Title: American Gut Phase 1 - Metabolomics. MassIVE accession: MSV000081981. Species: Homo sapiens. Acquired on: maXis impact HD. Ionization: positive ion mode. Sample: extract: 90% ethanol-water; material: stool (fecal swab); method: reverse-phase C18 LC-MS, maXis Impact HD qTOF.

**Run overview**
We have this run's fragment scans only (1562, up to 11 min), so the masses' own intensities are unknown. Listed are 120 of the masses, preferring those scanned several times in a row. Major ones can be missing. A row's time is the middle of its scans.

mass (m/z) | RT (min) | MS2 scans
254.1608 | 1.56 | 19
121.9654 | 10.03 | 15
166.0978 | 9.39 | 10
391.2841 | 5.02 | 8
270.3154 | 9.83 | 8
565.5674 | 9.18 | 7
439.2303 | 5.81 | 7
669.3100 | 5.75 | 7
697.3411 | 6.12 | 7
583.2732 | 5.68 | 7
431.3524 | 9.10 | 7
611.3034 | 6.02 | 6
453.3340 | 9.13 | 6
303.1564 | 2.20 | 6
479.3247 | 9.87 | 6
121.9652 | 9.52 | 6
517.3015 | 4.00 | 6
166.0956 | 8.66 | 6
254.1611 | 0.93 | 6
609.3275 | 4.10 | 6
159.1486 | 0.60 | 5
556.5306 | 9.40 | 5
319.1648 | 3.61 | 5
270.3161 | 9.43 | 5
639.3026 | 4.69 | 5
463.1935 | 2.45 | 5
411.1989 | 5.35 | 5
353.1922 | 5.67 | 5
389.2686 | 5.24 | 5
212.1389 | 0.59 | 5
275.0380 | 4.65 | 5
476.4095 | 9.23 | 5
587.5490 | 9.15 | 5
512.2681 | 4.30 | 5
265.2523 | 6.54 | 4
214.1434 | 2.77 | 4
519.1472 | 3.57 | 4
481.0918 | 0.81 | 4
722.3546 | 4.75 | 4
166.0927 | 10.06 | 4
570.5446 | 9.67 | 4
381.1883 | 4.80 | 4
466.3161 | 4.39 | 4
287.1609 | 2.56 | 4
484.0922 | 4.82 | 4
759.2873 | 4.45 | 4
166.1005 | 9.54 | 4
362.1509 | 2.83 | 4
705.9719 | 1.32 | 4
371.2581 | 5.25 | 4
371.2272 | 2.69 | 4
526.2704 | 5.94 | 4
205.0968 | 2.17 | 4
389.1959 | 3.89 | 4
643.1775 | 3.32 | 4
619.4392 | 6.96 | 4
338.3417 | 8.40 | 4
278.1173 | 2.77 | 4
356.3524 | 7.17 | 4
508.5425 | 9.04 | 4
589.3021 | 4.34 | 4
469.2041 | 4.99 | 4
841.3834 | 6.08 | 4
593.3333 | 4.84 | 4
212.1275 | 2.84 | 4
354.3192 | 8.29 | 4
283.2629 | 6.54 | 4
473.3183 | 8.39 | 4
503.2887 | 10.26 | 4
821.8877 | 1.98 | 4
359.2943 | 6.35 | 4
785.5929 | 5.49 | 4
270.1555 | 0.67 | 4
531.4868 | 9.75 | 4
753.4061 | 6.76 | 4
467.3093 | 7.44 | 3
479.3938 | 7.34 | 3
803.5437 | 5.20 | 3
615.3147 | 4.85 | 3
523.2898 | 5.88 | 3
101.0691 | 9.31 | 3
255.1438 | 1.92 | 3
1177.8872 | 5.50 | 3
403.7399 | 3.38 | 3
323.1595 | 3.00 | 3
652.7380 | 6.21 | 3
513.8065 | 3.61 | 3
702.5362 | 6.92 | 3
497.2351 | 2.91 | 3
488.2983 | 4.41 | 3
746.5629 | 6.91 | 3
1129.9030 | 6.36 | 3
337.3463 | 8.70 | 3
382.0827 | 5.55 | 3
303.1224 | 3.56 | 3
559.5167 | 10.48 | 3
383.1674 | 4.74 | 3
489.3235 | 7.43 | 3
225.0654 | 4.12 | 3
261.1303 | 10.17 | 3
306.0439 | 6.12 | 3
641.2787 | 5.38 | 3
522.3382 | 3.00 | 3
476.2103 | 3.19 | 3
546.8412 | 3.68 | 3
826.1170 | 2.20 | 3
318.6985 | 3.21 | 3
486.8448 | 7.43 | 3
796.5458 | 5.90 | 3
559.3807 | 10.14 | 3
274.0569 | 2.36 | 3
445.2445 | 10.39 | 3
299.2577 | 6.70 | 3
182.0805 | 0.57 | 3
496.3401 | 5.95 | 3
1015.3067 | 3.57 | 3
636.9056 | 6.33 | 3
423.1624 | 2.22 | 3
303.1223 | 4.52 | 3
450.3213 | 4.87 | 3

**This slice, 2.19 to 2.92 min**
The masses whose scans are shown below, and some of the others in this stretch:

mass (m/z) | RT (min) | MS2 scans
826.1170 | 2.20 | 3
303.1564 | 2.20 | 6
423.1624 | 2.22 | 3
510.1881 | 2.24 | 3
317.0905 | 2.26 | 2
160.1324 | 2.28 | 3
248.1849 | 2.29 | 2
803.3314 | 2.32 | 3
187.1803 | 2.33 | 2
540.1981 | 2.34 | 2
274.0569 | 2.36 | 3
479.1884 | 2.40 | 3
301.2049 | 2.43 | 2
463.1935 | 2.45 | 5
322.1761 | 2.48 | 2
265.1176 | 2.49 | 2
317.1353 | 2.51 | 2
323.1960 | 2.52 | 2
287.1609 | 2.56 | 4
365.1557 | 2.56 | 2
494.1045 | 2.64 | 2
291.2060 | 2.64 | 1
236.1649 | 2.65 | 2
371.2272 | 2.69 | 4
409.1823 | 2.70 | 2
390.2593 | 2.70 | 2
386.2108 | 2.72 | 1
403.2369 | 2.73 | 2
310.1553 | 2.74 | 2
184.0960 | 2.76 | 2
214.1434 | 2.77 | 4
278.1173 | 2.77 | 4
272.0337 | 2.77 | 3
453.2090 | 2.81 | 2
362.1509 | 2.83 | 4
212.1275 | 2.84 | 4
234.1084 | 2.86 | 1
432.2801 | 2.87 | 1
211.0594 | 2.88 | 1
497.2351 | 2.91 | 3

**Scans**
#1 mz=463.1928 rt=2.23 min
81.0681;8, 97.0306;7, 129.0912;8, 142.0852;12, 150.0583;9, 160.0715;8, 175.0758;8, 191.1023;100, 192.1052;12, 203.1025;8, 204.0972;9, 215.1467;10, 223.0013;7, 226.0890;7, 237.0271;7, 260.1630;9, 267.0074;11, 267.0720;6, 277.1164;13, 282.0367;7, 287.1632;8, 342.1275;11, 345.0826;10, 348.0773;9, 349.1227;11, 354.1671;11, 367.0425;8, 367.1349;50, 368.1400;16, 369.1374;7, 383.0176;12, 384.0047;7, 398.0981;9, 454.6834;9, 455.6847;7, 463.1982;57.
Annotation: Low-mass fragments fit 129.0912 C7H13O2+.

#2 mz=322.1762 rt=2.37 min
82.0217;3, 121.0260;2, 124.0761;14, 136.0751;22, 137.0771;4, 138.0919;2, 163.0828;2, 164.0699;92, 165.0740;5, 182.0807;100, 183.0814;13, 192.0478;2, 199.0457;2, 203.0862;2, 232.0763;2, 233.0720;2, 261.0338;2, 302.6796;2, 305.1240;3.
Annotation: Tentative composition C16H24N3O4+. Confidence 0.79.
Peak formulas, by exact mass:
  124.0761 C7H10NO+
  136.0751 C8H10NO+
  164.0699 C9H10NO2+
  182.0807 C9H12NO3+

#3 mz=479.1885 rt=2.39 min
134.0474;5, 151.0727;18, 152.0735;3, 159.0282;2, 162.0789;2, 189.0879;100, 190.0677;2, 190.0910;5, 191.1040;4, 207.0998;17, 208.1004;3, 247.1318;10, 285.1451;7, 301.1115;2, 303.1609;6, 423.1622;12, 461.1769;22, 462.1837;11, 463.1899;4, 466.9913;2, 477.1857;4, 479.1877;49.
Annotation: Tentative composition C20H27N6O8+. Confidence 0.73.
Peak formulas, by exact mass:
  189.0879 C8H9N6+
  207.0998 C12H15O3+
  247.1318 C15H19O3+
  285.1451 C14H17N6O+
  461.1769 C20H25N6O7+
  462.1837 C20H26N6O7+•

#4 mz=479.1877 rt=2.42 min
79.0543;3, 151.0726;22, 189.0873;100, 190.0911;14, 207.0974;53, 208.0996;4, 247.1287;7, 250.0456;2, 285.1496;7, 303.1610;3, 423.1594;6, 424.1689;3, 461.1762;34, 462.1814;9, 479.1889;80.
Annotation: Ion C20H27N6O8+, likely [M+H]+ of C20H26N6O8; structure open. Confidence 0.70.
Peak formulas, by exact mass:
  189.0873 C8H9N6+
  423.1594 C17H23N6O7+
  461.1762 C20H25N6O7+
  479.1889 C20H27N6O8+ (precursor)

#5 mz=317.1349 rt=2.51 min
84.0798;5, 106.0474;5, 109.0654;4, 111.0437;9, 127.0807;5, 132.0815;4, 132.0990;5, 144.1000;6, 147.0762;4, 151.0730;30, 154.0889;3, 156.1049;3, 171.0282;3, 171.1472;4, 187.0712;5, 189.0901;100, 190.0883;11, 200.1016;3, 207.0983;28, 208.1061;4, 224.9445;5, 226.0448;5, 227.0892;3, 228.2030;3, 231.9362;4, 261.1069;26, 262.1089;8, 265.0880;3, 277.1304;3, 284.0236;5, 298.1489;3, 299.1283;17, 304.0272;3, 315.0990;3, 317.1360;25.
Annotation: Tentative composition C16H22NaO5+. Another ion of the same compound would help confirm this. Confidence 0.57.
Peak formulas, by exact mass:
  111.0437 C6H7O2+
  151.0730 C7H12NaO2+
  187.0712 C10H12NaO2+
  189.0901 C12H13O2+
  207.0983 C10H16NaO3+
  317.1360 C16H22NaO5+ (precursor)

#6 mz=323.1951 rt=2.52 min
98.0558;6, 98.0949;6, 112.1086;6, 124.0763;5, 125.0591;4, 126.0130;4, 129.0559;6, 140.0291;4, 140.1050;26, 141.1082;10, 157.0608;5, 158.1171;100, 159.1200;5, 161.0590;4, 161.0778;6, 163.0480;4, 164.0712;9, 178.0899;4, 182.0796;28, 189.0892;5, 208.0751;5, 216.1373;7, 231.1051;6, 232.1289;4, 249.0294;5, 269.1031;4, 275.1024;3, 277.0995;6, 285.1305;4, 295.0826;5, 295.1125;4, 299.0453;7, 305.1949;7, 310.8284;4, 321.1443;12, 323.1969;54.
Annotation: Tentative formulas, best first: C17H27N2O4+, score 0.42. Low-mass fragments fit 158.1171 C8H16NO2+.

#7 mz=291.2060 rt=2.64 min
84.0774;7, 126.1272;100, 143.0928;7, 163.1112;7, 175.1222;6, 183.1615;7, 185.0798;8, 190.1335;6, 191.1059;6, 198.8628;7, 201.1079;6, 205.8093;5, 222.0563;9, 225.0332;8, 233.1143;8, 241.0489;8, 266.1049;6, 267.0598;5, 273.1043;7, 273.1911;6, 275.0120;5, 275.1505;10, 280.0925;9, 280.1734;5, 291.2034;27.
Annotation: Ion C17H27N2O2+, likely [M+H]+ of C17H26N2O2; structure open. Confidence 0.77.
Chance of each structure for C17H26N2O2 [M+H]+:
  3-Hydroxy Ropivacaine, CCCN1CCCCC1C(=O)Nc1c(C)ccc(O)c1C, p=0.11
  Cc1cccc(CO)c1NC(=O)C1CCCCN1C(C)C (in silico), p=0.03
  Cc1cc(O)cc(C)c1NC(=O)C1CCCCN1C(C)C (in silico), p=0.03
  something else, p=0.83
Peak formulas, by exact mass:
  126.1272 C8H16N+
  163.1112 C11H15O+
  175.1222 C11H15N2+
  191.1059 C12H15O2+
  291.2034 C17H27N2O2+ (precursor)

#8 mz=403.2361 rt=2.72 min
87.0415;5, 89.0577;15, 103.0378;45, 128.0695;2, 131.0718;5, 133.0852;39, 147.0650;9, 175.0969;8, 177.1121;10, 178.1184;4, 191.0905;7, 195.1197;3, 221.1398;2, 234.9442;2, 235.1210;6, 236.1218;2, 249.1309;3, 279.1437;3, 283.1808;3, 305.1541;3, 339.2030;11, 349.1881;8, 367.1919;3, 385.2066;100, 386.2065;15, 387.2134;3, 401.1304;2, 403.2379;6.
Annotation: Reads as magnesium adduct ion (MgC14H36N4O6Na+). Confidence 0.73.

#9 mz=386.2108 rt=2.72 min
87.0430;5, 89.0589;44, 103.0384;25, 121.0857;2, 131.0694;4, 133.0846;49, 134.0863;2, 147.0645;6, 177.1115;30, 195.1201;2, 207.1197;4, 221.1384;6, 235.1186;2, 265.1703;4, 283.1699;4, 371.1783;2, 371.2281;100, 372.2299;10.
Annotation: Reads as magnesium adduct ion (MgC13H34N2O9+). Confidence 0.74.

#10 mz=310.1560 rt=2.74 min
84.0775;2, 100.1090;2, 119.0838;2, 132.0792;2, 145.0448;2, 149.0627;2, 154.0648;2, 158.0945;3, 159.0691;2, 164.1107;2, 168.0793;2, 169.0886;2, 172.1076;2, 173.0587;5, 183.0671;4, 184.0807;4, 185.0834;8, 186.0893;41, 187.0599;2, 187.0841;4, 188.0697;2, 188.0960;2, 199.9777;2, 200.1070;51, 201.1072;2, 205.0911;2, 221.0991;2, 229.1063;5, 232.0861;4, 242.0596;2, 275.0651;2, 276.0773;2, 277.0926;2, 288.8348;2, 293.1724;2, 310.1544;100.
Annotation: Tentative composition C18H20N3O2+. Confidence 0.58. Class: Indoles and derivatives.
Peak formulas, by exact mass:
  132.0792 C9H10N+
  172.1076 C7H14N3O2+
  173.0587 C11H9O2+
  185.0834 C12H11NO+•
  188.0697 C11H10NO2+
  200.1070 C13H14NO+
  232.0861 C15H10N3+
  310.1544 C18H20N3O2+ (precursor)

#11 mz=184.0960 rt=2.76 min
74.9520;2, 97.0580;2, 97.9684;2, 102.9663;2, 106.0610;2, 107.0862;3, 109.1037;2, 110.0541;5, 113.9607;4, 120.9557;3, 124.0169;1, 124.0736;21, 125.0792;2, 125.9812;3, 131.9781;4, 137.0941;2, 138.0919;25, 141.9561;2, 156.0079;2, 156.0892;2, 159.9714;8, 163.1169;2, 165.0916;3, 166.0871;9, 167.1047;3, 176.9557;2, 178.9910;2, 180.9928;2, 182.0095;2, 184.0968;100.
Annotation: Ion formula C9H14NO3+; adduct and structure open. This scan alone may not settle the call.

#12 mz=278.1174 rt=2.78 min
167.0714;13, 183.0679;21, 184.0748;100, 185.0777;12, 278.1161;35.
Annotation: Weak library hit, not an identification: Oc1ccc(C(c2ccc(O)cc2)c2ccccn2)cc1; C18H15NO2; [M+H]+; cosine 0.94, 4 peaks. Tentative formulas, best first: C18H16NO2+, score 0.88. If right, neutral C18H15NO2, [M+H]+.

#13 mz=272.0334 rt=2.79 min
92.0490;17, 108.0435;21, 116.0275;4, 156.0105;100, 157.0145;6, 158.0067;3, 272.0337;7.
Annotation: Tentative formulas, best first: C9H10N3O5S+, score 0.89. If right, neutral C9H9N3O5S, [M+H]+. Under C9H10N3O5S+: assigned product ions: 156.0105 C6H6NO2S+, 116.0275 C3H6N3S+, 108.0435 C6H6NO+, 92.0490 C6H6N+.

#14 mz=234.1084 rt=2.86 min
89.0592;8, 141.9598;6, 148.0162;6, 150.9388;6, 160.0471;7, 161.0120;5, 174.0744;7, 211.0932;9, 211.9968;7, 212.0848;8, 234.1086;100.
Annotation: Tentative composition C11H17NNaO3+. Another ion of the same compound would help confirm this.

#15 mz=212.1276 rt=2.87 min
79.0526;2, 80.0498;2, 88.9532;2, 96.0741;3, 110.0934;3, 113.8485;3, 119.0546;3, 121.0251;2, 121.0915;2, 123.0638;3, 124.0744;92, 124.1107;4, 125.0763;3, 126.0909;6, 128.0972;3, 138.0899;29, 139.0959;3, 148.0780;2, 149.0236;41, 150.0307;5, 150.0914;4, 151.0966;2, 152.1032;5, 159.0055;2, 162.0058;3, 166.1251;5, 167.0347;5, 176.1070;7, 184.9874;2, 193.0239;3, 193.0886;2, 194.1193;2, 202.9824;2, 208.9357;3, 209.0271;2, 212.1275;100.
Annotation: Ion formula C11H18NO3+; adduct and structure open. This scan alone may not settle the call. Confidence 0.98.
Peak formulas, by exact mass:
  124.0744 C7H10NO+
  124.1107 C8H14N+
  126.0909 C7H12NO+
  138.0899 C8H12NO+
  150.0914 C9H12NO+
  176.1070 C11H14NO+
  212.1275 C11H18NO3+ (precursor)

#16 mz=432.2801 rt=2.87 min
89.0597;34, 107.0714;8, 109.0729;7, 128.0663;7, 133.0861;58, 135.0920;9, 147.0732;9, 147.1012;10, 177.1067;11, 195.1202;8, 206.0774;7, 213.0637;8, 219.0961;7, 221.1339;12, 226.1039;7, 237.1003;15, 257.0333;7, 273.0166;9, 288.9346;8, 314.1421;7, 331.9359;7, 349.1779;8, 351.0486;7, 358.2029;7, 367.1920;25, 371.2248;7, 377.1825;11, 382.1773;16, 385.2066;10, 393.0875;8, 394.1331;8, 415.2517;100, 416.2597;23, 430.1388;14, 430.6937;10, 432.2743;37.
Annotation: Tentative composition C18H42NO10+. Confidence 0.53.
Peak formulas, by exact mass:
  89.0597 C4H9O2+
  133.0861 C6H13O3+
  147.1012 C7H15O3+
  371.2248 C16H35O9+
  415.2517 C18H39O10+
  432.2743 C18H42NO10+ (precursor)

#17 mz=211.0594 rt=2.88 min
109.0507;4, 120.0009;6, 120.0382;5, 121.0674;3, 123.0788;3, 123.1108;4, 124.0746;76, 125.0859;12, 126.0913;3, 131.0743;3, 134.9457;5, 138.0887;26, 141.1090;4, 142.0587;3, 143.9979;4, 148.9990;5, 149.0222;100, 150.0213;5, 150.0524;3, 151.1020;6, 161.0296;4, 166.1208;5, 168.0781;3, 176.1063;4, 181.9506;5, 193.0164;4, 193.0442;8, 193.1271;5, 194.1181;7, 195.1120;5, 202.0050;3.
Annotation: Ion formula C10H11O5+; adduct and structure open. This scan alone may not settle the call. Some main peaks are unassigned, so the spectrum may be mixed.

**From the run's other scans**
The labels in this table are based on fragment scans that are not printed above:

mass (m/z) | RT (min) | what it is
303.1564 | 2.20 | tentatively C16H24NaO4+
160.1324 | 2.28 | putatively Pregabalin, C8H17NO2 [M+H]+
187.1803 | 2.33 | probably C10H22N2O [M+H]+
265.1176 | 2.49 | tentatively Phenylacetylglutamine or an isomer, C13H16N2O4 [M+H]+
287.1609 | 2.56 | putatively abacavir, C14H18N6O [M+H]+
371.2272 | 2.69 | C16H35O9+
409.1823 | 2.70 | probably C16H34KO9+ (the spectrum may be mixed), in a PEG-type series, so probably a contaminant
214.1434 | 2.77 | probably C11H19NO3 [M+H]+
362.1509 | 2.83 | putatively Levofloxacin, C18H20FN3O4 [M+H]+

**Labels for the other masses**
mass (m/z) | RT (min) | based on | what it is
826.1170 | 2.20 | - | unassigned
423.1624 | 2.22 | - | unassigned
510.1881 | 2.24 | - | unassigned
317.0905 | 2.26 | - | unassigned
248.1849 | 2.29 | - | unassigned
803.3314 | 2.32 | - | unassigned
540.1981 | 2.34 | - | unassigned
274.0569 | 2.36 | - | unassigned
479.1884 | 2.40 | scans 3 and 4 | probably C20H26N6O8 [M+H]+
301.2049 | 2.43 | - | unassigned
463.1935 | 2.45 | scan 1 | unassigned
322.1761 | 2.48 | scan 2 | tentatively C16H24N3O4+
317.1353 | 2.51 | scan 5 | tentatively C16H22NaO5+
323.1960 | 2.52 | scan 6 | unassigned
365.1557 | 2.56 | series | likely an ethoxylated polymer, in a series with steps of C2H4O
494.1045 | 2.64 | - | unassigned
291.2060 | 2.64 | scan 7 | probably C17H26N2O2 [M+H]+
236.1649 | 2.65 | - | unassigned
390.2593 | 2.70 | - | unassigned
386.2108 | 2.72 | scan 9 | probably a magnesium adduct ion
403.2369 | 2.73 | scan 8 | probably a magnesium adduct ion
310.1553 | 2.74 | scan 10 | tentatively C18H20N3O2+
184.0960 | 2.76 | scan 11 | probably C9H14NO3+
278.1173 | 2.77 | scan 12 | unassigned
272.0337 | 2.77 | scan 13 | unassigned
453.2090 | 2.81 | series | likely an ethoxylated polymer, in a series with steps of C2H4O
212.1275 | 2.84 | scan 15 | probably C11H18NO3+
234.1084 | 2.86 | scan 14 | tentatively C11H17NNaO3+
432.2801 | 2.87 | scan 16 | tentatively C18H42NO10+
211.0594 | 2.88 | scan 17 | probably C10H11O5+ (the spectrum may be mixed)
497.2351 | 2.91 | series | likely an ethoxylated polymer, in a series with steps of C2H4O